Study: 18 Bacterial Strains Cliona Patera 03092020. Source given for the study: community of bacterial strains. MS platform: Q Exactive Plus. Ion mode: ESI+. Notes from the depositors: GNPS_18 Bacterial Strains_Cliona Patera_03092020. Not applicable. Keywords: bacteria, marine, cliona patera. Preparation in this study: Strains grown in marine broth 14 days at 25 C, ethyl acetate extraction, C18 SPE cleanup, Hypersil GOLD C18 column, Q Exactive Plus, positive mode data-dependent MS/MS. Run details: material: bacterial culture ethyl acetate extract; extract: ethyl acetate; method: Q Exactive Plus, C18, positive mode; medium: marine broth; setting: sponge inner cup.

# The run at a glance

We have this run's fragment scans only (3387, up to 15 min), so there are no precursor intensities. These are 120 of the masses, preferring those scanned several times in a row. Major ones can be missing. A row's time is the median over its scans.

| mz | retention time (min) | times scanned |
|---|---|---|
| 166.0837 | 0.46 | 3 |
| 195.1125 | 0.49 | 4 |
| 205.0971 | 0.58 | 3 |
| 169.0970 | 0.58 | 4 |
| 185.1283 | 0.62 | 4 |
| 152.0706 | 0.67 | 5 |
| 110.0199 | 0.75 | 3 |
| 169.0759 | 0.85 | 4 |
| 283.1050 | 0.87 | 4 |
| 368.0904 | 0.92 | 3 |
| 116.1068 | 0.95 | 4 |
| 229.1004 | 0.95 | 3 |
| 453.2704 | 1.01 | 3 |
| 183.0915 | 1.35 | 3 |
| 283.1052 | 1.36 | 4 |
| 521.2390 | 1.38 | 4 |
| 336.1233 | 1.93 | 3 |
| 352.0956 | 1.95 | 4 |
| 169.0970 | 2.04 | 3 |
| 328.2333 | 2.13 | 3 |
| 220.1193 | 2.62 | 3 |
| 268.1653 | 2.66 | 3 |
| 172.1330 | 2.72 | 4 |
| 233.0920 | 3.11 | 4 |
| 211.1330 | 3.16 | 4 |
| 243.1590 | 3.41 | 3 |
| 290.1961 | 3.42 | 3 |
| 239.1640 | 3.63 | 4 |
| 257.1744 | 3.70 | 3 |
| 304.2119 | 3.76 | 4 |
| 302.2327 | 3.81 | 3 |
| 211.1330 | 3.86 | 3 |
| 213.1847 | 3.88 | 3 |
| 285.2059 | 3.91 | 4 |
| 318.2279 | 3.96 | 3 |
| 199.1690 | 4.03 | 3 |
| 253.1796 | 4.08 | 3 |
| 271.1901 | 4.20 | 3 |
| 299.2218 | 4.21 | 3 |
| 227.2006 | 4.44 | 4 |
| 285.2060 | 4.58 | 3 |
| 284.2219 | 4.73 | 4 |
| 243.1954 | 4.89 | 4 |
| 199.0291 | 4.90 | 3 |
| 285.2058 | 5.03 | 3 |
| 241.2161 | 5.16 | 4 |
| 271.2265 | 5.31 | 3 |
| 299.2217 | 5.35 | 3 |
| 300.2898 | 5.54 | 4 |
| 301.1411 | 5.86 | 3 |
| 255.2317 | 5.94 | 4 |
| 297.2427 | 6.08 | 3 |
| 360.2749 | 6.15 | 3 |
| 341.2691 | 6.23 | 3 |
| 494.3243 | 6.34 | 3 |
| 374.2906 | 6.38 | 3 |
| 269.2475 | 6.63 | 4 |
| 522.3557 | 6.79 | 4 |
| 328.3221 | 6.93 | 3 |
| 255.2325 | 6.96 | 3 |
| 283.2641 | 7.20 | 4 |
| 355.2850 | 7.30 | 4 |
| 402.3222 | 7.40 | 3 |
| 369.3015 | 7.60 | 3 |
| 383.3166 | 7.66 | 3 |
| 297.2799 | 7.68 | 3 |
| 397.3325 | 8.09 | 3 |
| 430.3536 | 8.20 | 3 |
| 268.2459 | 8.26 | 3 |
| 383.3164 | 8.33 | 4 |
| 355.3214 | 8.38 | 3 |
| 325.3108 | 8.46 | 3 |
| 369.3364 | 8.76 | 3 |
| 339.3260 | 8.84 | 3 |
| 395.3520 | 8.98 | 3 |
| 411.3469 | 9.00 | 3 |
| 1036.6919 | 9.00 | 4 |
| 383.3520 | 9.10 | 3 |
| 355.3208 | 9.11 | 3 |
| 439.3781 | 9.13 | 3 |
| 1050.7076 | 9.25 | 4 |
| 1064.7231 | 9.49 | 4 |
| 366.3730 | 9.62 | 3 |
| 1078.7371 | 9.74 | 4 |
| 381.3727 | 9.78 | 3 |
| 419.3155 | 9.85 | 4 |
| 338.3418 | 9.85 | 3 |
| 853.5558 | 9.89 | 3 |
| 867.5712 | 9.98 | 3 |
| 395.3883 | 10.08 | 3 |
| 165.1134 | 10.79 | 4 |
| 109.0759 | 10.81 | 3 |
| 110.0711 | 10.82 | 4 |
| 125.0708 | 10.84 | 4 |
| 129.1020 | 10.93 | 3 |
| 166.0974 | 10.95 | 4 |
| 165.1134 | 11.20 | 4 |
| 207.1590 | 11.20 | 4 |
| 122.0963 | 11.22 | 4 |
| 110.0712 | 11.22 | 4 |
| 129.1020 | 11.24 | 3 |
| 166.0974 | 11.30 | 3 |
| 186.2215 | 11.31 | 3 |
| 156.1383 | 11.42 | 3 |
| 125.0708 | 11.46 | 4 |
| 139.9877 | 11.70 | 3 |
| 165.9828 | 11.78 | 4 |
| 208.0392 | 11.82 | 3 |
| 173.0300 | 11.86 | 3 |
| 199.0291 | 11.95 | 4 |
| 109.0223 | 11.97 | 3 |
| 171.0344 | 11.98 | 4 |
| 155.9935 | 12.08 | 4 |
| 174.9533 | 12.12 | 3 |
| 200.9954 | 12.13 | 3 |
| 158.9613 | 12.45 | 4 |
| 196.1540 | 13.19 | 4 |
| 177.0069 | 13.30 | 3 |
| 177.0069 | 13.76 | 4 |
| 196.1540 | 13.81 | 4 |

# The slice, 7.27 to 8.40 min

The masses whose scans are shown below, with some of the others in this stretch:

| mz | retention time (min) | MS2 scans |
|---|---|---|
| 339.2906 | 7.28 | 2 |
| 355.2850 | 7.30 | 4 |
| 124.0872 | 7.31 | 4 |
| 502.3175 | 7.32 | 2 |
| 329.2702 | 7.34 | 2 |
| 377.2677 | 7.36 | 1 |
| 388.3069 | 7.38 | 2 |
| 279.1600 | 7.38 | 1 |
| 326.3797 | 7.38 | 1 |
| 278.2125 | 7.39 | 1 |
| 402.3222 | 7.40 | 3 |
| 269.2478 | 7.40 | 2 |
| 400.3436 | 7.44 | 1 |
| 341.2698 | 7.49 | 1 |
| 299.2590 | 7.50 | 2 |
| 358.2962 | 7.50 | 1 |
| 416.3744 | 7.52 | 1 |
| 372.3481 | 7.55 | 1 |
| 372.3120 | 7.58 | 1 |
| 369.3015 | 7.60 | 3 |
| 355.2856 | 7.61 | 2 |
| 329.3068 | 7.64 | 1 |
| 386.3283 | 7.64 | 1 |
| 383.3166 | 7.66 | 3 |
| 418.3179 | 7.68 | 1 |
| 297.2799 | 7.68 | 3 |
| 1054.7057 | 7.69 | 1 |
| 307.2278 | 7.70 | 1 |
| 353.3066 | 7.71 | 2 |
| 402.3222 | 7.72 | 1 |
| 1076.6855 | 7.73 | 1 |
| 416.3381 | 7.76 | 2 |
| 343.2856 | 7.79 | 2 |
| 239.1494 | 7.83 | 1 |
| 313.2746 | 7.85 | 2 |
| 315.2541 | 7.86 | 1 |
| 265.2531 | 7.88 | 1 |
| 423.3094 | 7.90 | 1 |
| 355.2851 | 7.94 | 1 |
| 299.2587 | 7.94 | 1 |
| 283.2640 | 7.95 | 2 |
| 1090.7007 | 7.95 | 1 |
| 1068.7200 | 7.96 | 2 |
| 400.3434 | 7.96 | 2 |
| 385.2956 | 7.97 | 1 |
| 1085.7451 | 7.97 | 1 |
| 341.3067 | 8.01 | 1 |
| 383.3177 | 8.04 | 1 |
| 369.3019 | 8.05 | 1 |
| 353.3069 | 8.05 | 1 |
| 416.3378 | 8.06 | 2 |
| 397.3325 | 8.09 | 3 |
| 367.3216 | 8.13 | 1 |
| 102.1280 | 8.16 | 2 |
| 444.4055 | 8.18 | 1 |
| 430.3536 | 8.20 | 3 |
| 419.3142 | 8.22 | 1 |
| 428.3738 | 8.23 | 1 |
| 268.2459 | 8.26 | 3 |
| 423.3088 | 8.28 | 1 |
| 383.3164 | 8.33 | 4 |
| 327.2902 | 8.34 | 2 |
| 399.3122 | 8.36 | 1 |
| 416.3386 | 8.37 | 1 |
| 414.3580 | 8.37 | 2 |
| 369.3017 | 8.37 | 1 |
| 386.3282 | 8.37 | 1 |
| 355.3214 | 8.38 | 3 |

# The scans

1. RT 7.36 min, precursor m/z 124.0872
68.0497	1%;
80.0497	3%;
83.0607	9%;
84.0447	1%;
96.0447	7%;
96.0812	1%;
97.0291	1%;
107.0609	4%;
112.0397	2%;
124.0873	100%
Composition C6H10N3+; not identified further.
Peaks:
  m/z 124.0873 C6H10N3+ (precursor)
  m/z 107.0609 C6H7N2+ (NH3 lost)
  m/z 83.0607 C4H7N2+ (C2H3N lost)
  m/z 80.0497 C5H6N+ (CH4N2 lost)
  m/z 68.0497 C4H6N+ (C2H4N2 lost)

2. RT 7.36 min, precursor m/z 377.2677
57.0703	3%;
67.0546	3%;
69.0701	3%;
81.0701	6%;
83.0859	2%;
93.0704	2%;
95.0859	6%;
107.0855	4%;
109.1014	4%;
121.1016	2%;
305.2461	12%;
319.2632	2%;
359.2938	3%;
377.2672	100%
Composition C21H38NaO4+; not identified further. This ion alone may not settle the call.
Peaks:
  m/z 377.2672 C21H38NaO4+ (precursor)
  m/z 319.2632 C21H35O2+
  m/z 305.2461 C18H34NaO2+ (C3H4O2 lost)
  m/z 121.1016 C9H13+
  m/z 109.1014 C8H13+
  m/z 107.0855 C8H11+
  m/z 95.0859 C7H11+
  m/z 93.0704 C7H9+
  m/z 83.0859 C6H11+
  m/z 81.0701 C6H9+
  m/z 69.0701 C5H9+
  m/z 67.0546 C5H7+
  m/z 57.0703 C4H9+

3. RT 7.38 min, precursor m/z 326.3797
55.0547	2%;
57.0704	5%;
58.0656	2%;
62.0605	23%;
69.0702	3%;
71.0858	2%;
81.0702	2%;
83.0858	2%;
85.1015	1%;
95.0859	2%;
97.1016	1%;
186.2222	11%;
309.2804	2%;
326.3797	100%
Fragments with one fitting formula: 97.1016 C7H13+, 95.0859 C7H11+, 85.1015 C6H13+, 83.0858 C6H11+, 81.0702 C6H9+, 71.0858 C5H11+, 69.0702 C5H9+, 62.0605 C2H8NO+, 58.0656 C3H8N+, 57.0704 C4H9+, 55.0547 C4H7+. No confident formula. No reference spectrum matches.

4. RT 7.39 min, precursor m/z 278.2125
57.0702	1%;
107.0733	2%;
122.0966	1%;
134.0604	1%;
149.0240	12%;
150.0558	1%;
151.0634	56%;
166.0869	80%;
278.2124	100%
C17H27NO2, seen as [M+H]+. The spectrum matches 2-Ethylhexyl 4-(dimethylamino)benzoate, CCCCC(CC)COC(=O)c1ccc(N(C)C)cc1 (MSI level 2). The isomer Terbucarb (CNC(=O)Oc1c(C(C)(C)C)cc(C)cc1C(C)(C)C) fits about as well.
Peaks:
  m/z 278.2124 C17H28NO2+ (precursor)
  m/z 166.0869 C9H12NO2+
  m/z 151.0634 C8H9NO2+•
  m/z 150.0558 C8H8NO2+
  m/z 122.0966 C8H12N+

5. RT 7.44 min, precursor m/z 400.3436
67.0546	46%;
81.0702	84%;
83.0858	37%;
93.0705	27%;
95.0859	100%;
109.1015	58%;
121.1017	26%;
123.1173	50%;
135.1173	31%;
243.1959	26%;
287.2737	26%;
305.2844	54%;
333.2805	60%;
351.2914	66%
Likely formula C23H42O4 ([M+NH4]+, ion C23H46NO4+).
Peaks:
  m/z 333.2805 C22H37O2+
  m/z 305.2844 C21H37O+
  m/z 287.2737 C21H35+
  m/z 243.1959 C14H27O3+
  m/z 135.1173 C10H15+
  m/z 123.1173 C9H15+
  m/z 121.1017 C9H13+
  m/z 109.1015 C8H13+
  m/z 95.0859 C7H11+
  m/z 93.0705 C7H9+
  m/z 83.0858 C6H11+
  m/z 81.0702 C6H9+
  m/z 67.0546 C5H7+

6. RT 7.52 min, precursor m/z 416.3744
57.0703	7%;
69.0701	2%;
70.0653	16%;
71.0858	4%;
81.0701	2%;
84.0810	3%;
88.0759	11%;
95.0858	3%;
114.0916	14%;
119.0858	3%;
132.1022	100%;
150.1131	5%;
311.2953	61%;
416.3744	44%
Tentatively CCCCCCCCCCCCCCCCCC(=O)OCCN(CCO)CCO or a related isomer (C24H49NO4, [M+H]+).
Peaks:
  m/z 416.3744 C24H50NO4+ (precursor)
  m/z 311.2953 C20H39O2+
  m/z 150.1131 C6H16NO3+
  m/z 132.1022 C6H14NO2+
  m/z 114.0916 C6H12NO+
  m/z 88.0759 C4H10NO+
  m/z 70.0653 C4H8N+
  m/z 57.0703 C4H9+

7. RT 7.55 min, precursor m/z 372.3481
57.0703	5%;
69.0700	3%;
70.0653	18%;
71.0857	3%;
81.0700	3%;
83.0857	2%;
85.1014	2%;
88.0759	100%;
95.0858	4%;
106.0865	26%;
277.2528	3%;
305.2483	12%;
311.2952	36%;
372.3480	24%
Likely formula C22H45NO3 ([M+H]+, ion C22H46NO3+).
Peaks:
  m/z 372.3480 C22H46NO3+ (precursor)
  m/z 311.2952 C20H39O2+ (C2H7NO lost)
  m/z 106.0865 C4H12NO2+
  m/z 88.0759 C4H10NO+
  m/z 70.0653 C4H8N+
  m/z 57.0703 C4H9+

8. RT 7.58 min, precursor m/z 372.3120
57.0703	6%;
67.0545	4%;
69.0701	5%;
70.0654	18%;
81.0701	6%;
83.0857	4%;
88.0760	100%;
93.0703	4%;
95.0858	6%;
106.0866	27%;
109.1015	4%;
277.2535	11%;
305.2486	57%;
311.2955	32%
Tentative composition C21H42NO4+.
Peaks:
  m/z 311.2955 C20H39O2+ (CH3NO2 lost)
  m/z 305.2486 C20H33O2+
  m/z 277.2535 C19H33O+
  m/z 109.1015 C8H13+
  m/z 95.0858 C7H11+
  m/z 83.0857 C6H11+
  m/z 81.0701 C6H9+
  m/z 69.0701 C5H9+
  m/z 57.0703 C4H9+

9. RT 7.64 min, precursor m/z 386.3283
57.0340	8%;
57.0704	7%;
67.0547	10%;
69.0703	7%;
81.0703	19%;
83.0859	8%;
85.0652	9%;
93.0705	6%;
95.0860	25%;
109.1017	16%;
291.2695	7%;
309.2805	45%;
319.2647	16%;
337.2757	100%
Likely formula C22H40O4 ([M+NH4]+, ion C22H44NO4+).

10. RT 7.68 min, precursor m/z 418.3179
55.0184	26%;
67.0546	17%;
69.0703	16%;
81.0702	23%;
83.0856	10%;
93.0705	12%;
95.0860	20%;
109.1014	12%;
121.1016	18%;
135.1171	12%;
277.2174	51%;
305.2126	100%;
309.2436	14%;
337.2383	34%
Fragments with one fitting formula: 135.1171 C10H15+, 121.1016 C9H13+, 109.1014 C8H13+, 95.0860 C7H11+, 93.0705 C7H9+, 83.0856 C6H11+, 81.0702 C6H9+, 69.0703 C5H9+, 67.0546 C5H7+, 55.0184 C3H3O+. Tentative formulas, best first: C22H44NO6+ 0.11. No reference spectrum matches.

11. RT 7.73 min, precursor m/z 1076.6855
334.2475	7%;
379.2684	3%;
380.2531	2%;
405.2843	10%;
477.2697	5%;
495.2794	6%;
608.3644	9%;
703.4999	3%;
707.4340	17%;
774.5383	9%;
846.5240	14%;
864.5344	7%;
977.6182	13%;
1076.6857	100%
Tentatively CCC(C)CCCCCCCCC(O)CC(=O)NC(CCC(=O)O)C(=O)NC(CC(C)C)C(=O)NC(CC(C)C)C(=O)NC(C(=O)NC(CC(=O)O)C(=O)NC(CC(C)C)C(=O)NC(CC(C)C)C(=O)O)C(C)C or a related isomer (C53H95N7O14, [M+Na]+). This ion alone may not settle the call.

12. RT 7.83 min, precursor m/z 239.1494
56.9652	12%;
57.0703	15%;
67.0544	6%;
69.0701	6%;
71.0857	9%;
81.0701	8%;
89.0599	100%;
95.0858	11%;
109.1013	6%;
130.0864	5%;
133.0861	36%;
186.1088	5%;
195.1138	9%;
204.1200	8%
Likely pentaethylene glycol, OCCOCCOCCOCCOCCO (C10H22O6, [M+H]+).
Peaks:
  m/z 133.0861 C6H13O3+ from *CCOCCOCCO
  m/z 109.1013 C8H13+
  m/z 95.0858 C7H11+
  m/z 89.0599 C4H9O2+ from *CCOCCO
  m/z 81.0701 C6H9+
  m/z 71.0857 C5H11+
  m/z 69.0701 C5H9+
  m/z 67.0544 C5H7+
  m/z 57.0703 C4H9+
Candidates for C10H22O6 [M+H]+, with the chance of each:
  79% pentaethylene glycol, OCCOCCOCCOCCOCCO
  21% none of these

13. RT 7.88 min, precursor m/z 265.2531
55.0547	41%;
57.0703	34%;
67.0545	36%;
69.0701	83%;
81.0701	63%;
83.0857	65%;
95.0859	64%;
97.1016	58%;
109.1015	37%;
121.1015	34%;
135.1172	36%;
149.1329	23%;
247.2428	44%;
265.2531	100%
Composition C18H33O+; not identified further.
Peaks:
  m/z 265.2531 C18H33O+ (precursor)
  m/z 247.2428 C18H31+ (H2O lost)
  m/z 149.1329 C11H17+
  m/z 135.1172 C10H15+
  m/z 121.1015 C9H13+
  m/z 109.1015 C8H13+
  m/z 97.1016 C7H13+
  m/z 95.0859 C7H11+
  m/z 83.0857 C6H11+
  m/z 81.0701 C6H9+
  m/z 69.0701 C5H9+
  m/z 67.0545 C5H7+
  m/z 57.0703 C4H9+
  m/z 55.0547 C4H7+

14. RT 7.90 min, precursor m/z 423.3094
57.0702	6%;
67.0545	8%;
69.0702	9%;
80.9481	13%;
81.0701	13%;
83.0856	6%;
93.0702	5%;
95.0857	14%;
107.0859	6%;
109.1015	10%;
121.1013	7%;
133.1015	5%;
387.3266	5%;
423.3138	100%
Fragments with one fitting formula: 133.1015 C10H13+, 121.1013 C9H13+, 109.1015 C8H13+, 107.0859 C8H11+, 95.0857 C7H11+, 93.0702 C7H9+, 83.0856 C6H11+, 81.0701 C6H9+, 69.0702 C5H9+, 67.0545 C5H7+, 57.0702 C4H9+. No confident formula. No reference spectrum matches.

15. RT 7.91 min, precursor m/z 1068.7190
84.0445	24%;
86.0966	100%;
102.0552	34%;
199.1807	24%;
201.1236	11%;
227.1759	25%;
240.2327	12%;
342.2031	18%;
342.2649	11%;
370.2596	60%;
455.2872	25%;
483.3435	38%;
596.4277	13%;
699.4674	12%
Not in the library, but it fragments like Surfactin D (CC(C)CCCCCCCCCCC1CC(=O)NC(CCC(=O)O)C(=O)NC(CC(C)C)C(=O)NC(CC(C)C)C(=O)NC(C(C)C)C(=O)NC(CC(=O)O)C(=O)NC(CC(C)C)C(=O)NC(CC(C)C)C(=O)O1) offset by +18.0106 = +H2O. Ion formula C54H98N7O14+. The formula is firmer than the structure.
Peaks:
  m/z 240.2327 C15H30NO+
  m/z 227.1759 C12H23N2O2+
  m/z 201.1236 C9H17N2O3+
  m/z 199.1807 C11H23N2O+
  m/z 102.0552 C4H8NO2+
  m/z 86.0966 C5H12N+
  m/z 84.0445 C4H6NO+

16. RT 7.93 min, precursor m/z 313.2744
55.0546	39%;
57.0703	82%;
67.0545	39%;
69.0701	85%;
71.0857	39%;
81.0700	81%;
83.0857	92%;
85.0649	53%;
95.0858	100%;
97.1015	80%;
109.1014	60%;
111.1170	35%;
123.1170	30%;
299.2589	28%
Composition C19H37O3+; not identified further.
Peaks:
  m/z 299.2589 C18H35O3+ (CH2 lost)
  m/z 123.1170 C9H15+
  m/z 111.1170 C8H15+
  m/z 109.1014 C8H13+
  m/z 97.1015 C7H13+
  m/z 95.0858 C7H11+
  m/z 85.0649 C5H9O+
  m/z 83.0857 C6H11+
  m/z 81.0700 C6H9+
  m/z 71.0857 C5H11+
  m/z 69.0701 C5H9+
  m/z 67.0545 C5H7+
  m/z 57.0703 C4H9+
  m/z 55.0546 C4H7+

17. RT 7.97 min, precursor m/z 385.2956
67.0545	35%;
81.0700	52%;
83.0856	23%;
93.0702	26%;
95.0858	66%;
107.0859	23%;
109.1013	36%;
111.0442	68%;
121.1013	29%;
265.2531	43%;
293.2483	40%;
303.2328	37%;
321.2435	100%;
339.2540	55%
Composition C22H41O5+; not identified further.
Peaks:
  m/z 339.2540 C20H35O4+ (C2H6O lost)
  m/z 321.2435 C20H33O3+
  m/z 303.2328 C20H31O2+
  m/z 293.2483 C19H33O2+ (C3H8O3 lost)
  m/z 265.2531 C18H33O+
  m/z 121.1013 C9H13+
  m/z 111.0442 C6H7O2+
  m/z 109.1013 C8H13+
  m/z 107.0859 C8H11+
  m/z 95.0858 C7H11+
  m/z 93.0702 C7H9+
  m/z 83.0856 C6H11+
  m/z 81.0700 C6H9+
  m/z 67.0545 C5H7+

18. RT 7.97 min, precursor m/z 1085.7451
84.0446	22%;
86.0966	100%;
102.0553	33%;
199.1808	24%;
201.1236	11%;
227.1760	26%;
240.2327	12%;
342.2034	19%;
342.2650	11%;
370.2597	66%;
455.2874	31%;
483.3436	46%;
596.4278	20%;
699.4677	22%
Fragments with one fitting formula: 102.0553 C4H8NO2+, 86.0966 C5H12N+, 84.0446 C4H6NO+. Commonly read as 86.0966 (leucine or isoleucine immonium), 84.0446 (glutamate or glutamine fragment), though other structures fit. No confident formula. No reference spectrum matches.

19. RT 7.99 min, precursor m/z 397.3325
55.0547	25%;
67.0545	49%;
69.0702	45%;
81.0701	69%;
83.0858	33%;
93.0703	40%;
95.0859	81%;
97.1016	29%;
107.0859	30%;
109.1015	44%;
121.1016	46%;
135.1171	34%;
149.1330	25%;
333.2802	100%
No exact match. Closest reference: FA 22:1 ([M+H]+ 339.3258), shifted by +58.0055 (+C2H2O2). So [M+H]+ of C24H44O4. The formula is firmer than the structure.
Peaks:
  m/z 149.1330 C11H17+
  m/z 135.1171 C10H15+
  m/z 121.1016 C9H13+
  m/z 109.1015 C8H13+
  m/z 107.0859 C8H11+
  m/z 97.1016 C7H13+
  m/z 95.0859 C7H11+
  m/z 93.0703 C7H9+
  m/z 83.0858 C6H11+
  m/z 81.0701 C6H9+
  m/z 69.0702 C5H9+
  m/z 67.0545 C5H7+
  m/z 55.0547 C4H7+

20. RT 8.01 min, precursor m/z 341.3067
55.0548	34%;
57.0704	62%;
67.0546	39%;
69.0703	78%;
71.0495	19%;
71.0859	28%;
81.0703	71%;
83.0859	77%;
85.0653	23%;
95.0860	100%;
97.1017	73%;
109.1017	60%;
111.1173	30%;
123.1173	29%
Composition C21H41O3+; not identified further.
Peaks:
  m/z 123.1173 C9H15+
  m/z 111.1173 C8H15+
  m/z 109.1017 C8H13+
  m/z 97.1017 C7H13+
  m/z 95.0860 C7H11+
  m/z 85.0653 C5H9O+
  m/z 83.0859 C6H11+
  m/z 81.0703 C6H9+
  m/z 71.0859 C5H11+
  m/z 71.0495 C4H7O+
  m/z 69.0703 C5H9+
  m/z 67.0546 C5H7+
  m/z 57.0704 C4H9+
  m/z 55.0548 C4H7+

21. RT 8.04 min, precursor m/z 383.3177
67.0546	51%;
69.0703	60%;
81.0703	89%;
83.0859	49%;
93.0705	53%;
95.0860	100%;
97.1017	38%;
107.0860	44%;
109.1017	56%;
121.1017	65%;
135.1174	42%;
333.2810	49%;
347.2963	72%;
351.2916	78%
Composition C23H43O4+; not identified further.
Peaks:
  m/z 135.1174 C10H15+
  m/z 121.1017 C9H13+
  m/z 109.1017 C8H13+
  m/z 107.0860 C8H11+
  m/z 97.1017 C7H13+
  m/z 95.0860 C7H11+
  m/z 93.0705 C7H9+
  m/z 83.0859 C6H11+
  m/z 81.0703 C6H9+
  m/z 69.0703 C5H9+
  m/z 67.0546 C5H7+
Candidates for C23H42O4 [M+H]+, with the chance of each:
  10% [(E,2S)-2-hydroxy-4-oxohenicos-12-enyl] acetate, CCCCCCCCC=CCCCCCCCC(=O)CC(O)COC(C)=O
  90% none of these

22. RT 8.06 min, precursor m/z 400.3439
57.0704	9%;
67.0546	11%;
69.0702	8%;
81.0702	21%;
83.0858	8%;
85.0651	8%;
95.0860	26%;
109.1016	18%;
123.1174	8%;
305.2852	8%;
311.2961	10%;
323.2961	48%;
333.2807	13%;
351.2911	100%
Likely formula C23H42O4 ([M+NH4]+, ion C23H46NO4+).
Peaks:
  m/z 351.2911 C22H39O3+
  m/z 305.2852 C21H37O+
  m/z 123.1174 C9H15+
  m/z 109.1016 C8H13+
  m/z 95.0860 C7H11+
  m/z 85.0651 C5H9O+
  m/z 83.0858 C6H11+
  m/z 81.0702 C6H9+
  m/z 69.0702 C5H9+
  m/z 67.0546 C5H7+
  m/z 57.0704 C4H9+

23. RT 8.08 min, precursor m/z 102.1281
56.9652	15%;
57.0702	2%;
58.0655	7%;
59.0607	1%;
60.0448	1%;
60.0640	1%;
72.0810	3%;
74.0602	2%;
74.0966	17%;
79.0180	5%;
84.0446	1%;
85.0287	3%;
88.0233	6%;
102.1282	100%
Likely formula C6H15N ([M+H]+, ion C6H16N+).
Peaks:
  m/z 102.1282 C6H16N+ (precursor)
  m/z 74.0966 C4H12N+ (C2H4 lost)
  m/z 72.0810 C4H10N+ (C2H6 lost)
  m/z 58.0655 C3H8N+ (C3H8 lost)
  m/z 57.0702 C4H9+ (C2H7N lost)
Candidates for C6H15N [M+H]+, with the chance of each:
  41% Triethylamine, CCN(CC)CC
  5% hexylamine, CCCCCCN
  54% none of these

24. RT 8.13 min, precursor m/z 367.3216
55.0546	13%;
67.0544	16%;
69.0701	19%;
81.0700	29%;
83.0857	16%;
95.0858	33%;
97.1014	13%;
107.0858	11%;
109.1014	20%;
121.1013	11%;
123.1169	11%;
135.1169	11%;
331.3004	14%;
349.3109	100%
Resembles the [M+H]+ spectrum of FA 22:1 (m/z 339.3258); the precursor differs by +CO. Ion C23H43O3+, neutral C23H42O3. The formula is firmer than the structure.
Peaks:
  m/z 349.3109 C23H41O2+ (H2O lost)
  m/z 331.3004 C23H39O+ (2 H2O lost)
  m/z 135.1169 C10H15+
  m/z 123.1169 C9H15+
  m/z 121.1013 C9H13+
  m/z 109.1014 C8H13+
  m/z 107.0858 C8H11+
  m/z 97.1014 C7H13+
  m/z 95.0858 C7H11+
  m/z 83.0857 C6H11+
  m/z 81.0700 C6H9+
  m/z 69.0701 C5H9+
  m/z 67.0544 C5H7+
  m/z 55.0546 C4H7+

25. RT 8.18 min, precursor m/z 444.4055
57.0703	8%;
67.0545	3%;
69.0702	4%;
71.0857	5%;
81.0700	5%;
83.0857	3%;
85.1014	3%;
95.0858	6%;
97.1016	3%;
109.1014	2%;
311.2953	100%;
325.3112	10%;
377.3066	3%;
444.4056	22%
Tentative formulas, best first: C26H54NO4+ 0.81. Under C26H54NO4+: assigned ions: 325.3112 C21H41O2+, 311.2953 C20H39O2+, 95.0858 C7H11+, 81.0700 C6H9+, 71.0857 C5H11+, 57.0703 C4H9+. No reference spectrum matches.

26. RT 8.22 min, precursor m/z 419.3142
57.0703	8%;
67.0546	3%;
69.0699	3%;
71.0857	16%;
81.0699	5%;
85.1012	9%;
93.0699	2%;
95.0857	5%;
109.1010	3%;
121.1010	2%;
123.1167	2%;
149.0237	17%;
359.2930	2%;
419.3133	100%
Tentatively Diisononyl phthalate, CC(C)CCCCCCOC(=O)c1ccccc1C(=O)OCCCCCCC(C)C or a related isomer (C26H42O4, [M+H]+). A better scan would help confirm this.
Peaks:
  m/z 419.3133 C26H43O4+ (precursor)
  m/z 359.2930 C24H39O2+ (C2H4O2 lost)
  m/z 149.0237 C8H5O3+
  m/z 123.1167 C9H15+
  m/z 121.1010 C9H13+
  m/z 109.1010 C8H13+
  m/z 95.0857 C7H11+
  m/z 93.0699 C7H9+
  m/z 85.1012 C6H13+
  m/z 81.0699 C6H9+
  m/z 71.0857 C5H11+
  m/z 69.0699 C5H9+
  m/z 67.0546 C5H7+
  m/z 57.0703 C4H9+
Candidates for C26H42O4 [M+H]+, with the chance of each:
  48% Diisononyl phthalate, CC(C)CCCCCCOC(=O)c1ccccc1C(=O)OCCCCCCC(C)C
  4% Dinonyl phthalate, CCCCCCCCCOC(=O)c1ccccc1C(=O)OCCCCCCCCC
  4% Bis(3,5,5-trimethylhexyl) phthalate, CC(CCOC(=O)c1ccccc1C(=O)OCCC(C)CC(C)(C)C)CC(C)(C)C
  3% Maxacalcitol, C=C1C(=CC=C2CCCC3(C)C2CCC3C(C)OCCC(C)(C)O)CC(O)CC1O
  41% none of these

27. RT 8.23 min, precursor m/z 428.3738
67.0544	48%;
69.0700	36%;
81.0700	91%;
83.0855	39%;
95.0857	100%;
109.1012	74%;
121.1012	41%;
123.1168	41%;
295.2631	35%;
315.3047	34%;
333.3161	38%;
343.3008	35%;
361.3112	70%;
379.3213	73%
Composition C25H50NO4+; not identified further.
Peaks:
  m/z 379.3213 C24H43O3+
  m/z 361.3112 C24H41O2+
  m/z 343.3008 C24H39O+
  m/z 333.3161 C23H41O+
  m/z 315.3047 C23H39+
  m/z 295.2631 C19H35O2+
  m/z 123.1168 C9H15+
  m/z 121.1012 C9H13+
  m/z 109.1012 C8H13+
  m/z 95.0857 C7H11+
  m/z 83.0855 C6H11+
  m/z 81.0700 C6H9+
  m/z 69.0700 C5H9+
  m/z 67.0544 C5H7+

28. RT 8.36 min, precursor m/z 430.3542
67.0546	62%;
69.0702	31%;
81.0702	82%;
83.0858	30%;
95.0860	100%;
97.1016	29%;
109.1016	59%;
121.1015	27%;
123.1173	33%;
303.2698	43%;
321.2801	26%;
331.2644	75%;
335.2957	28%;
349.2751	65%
Likely formula C24H44O5 ([M+NH4]+, ion C24H48NO5+).
Peaks:
  m/z 349.2751 C22H37O3+
  m/z 335.2957 C22H39O2+
  m/z 331.2644 C22H35O2+
  m/z 321.2801 C21H37O2+
  m/z 123.1173 C9H15+
  m/z 121.1015 C9H13+
  m/z 109.1016 C8H13+
  m/z 97.1016 C7H13+
  m/z 95.0860 C7H11+
  m/z 83.0858 C6H11+
  m/z 81.0702 C6H9+
  m/z 69.0702 C5H9+
  m/z 67.0546 C5H7+

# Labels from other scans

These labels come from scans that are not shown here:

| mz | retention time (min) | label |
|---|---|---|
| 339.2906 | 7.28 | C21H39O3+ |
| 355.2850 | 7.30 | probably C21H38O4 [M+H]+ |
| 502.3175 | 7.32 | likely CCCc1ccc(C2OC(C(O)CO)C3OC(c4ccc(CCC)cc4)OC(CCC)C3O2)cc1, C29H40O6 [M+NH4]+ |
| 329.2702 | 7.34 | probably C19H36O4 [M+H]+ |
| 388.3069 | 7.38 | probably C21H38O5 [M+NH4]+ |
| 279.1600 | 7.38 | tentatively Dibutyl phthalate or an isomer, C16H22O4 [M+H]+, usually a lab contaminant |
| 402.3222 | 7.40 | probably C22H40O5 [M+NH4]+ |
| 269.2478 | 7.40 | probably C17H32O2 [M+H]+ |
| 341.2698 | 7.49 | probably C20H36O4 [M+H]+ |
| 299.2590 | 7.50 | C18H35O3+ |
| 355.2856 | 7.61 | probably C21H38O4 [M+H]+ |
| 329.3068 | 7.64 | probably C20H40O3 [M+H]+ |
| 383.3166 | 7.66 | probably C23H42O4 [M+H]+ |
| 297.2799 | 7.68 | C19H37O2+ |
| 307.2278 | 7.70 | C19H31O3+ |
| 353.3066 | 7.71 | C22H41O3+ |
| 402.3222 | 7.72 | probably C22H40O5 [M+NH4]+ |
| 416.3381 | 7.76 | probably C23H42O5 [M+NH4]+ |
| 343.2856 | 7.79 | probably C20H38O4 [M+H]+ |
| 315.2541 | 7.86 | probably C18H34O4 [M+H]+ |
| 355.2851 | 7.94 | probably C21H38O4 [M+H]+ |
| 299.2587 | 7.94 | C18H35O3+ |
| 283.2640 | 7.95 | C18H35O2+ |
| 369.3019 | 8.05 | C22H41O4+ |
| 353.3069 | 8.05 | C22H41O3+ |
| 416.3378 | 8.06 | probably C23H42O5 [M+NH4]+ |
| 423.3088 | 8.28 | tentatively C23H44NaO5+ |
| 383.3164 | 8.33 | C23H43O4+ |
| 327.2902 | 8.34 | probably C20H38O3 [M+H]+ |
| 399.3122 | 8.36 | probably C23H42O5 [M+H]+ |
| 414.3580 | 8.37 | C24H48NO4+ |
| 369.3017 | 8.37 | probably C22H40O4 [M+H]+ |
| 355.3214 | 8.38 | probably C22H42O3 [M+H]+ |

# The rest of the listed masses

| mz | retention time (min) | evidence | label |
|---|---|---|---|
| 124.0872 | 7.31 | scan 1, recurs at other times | C6H10N3+ (perhaps background, or a peak's tail) |
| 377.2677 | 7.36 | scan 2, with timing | probably [M+Na]+ of the molecule that gives 355.2850 (C21H38O4) |
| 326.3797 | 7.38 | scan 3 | unknown |
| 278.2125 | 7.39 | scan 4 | putatively 2-Ethylhexyl 4-(dimethylamino)benzoate or an isomer, C17H27NO2 [M+H]+ |
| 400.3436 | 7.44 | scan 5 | probably C23H42O4 [M+NH4]+ |
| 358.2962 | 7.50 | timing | probably [M+NH4]+ of the molecule that gives 341.2698 (C20H36O4) |
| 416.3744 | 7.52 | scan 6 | tentatively CCCCCCCCCCCCCCCCCC(=O)OCCN(CCO)CCO or an isomer, C24H49NO4 [M+H]+, usually a lab contaminant |
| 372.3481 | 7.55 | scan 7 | probably C22H45NO3 [M+H]+ |
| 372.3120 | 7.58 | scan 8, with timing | probably [M+NH4]+ of the molecule that gives 355.2856 (C21H38O4) |
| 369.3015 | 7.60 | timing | probably [M+H]+ of the molecule that gives 386.3283 (C22H40O4) |
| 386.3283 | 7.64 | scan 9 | probably C22H40O4 [M+NH4]+ |
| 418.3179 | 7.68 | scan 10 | unknown |
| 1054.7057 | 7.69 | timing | probably [M+H]+ of the molecule that gives 1076.6855 (C53H95N7O14) |
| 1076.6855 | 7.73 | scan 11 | tentatively CCC(C)CCCCCCCCC(O)CC(=O)NC(CCC(=O)O)C(=O)NC(CC(C)C)C(=O)NC(CC(C)C)C(=O)NC(C(=O)NC(CC(=O)O)C(=O)NC(CC(C)C)C(=O)NC(CC(C)C)C(=O)O)C(C)C or an isomer, C53H95N7O14 [M+Na]+ |
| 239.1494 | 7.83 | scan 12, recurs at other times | likely pentaethylene glycol, C10H22O6 [M+H]+, usually a lab contaminant (perhaps background, or a peak's tail) |
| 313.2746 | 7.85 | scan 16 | C19H37O3+ |
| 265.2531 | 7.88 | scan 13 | C18H33O+ |
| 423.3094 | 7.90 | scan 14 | unknown |
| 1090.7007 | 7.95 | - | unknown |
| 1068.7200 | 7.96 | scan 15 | C54H98N7O14+ |
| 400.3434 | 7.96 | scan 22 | probably C23H42O4 [M+NH4]+ |
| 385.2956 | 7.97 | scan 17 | C22H41O5+ |
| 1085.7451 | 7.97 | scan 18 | unknown |
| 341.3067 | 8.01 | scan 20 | C21H41O3+ |
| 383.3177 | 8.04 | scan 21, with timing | probably [M+H]+ of the molecule that gives 400.3434 (C23H42O4) |
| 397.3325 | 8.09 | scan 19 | probably C24H44O4 [M+H]+ |
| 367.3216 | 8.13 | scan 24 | probably C23H42O3 [M+H]+ |
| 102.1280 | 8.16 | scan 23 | probably C6H15N [M+H]+ |
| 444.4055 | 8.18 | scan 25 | unknown |
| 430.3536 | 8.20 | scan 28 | probably C24H44O5 [M+NH4]+ |
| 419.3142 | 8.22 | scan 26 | tentatively Diisononyl phthalate or an isomer, C26H42O4 [M+H]+, usually a lab contaminant |
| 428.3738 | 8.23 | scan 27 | C25H50NO4+ |
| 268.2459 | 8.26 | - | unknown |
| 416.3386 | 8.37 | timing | probably [M+NH4]+ of the molecule that gives 399.3122 (C23H42O5) |
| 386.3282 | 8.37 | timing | probably [M+NH4]+ of the molecule that gives 369.3017 (C22H40O4) |

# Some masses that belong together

- At 7.30 min, 2 masses probably come from one molecule, C21H38O4: 355.2850 [M+H]+ and 377.2677 [M+Na]+.
- At 7.49 min, 2 masses probably come from one molecule, C20H36O4: 341.2698 [M+H]+ and 358.2962 [M+NH4]+.
- At 7.61 min, 2 masses probably come from one molecule, C21H38O4: 355.2856 [M+H]+ and 372.3120 [M+NH4]+.
- At 7.64 min, 2 masses probably come from one molecule, C22H40O4: 386.3283 [M+NH4]+ and 369.3015 [M+H]+.
- At 7.73 min, 2 masses probably come from one molecule, tentatively CCC(C)CCCCCCCCC(O)CC(=O)NC(CCC(=O)O)C(=O)NC(CC(C)C)C(=O)NC(CC(C)C)C(=O)NC(C(=O)NC(CC(=O)O)C(=O)NC(CC(C)C)C(=O)NC(CC(C)C)C(=O)O)C(C)C or an isomer (C53H95N7O14): 1076.6855 [M+Na]+ and 1054.7057 [M+H]+.
- At 7.96 min, 2 masses probably come from one molecule, C23H42O4: 400.3434 [M+NH4]+ and 383.3177 [M+H]+.
- At 8.36 min, 2 masses probably come from one molecule, C23H42O5: 399.3122 [M+H]+ and 416.3386 [M+NH4]+.
- At 8.37 min, 2 masses probably come from one molecule, C22H40O4: 369.3017 [M+H]+ and 386.3282 [M+NH4]+.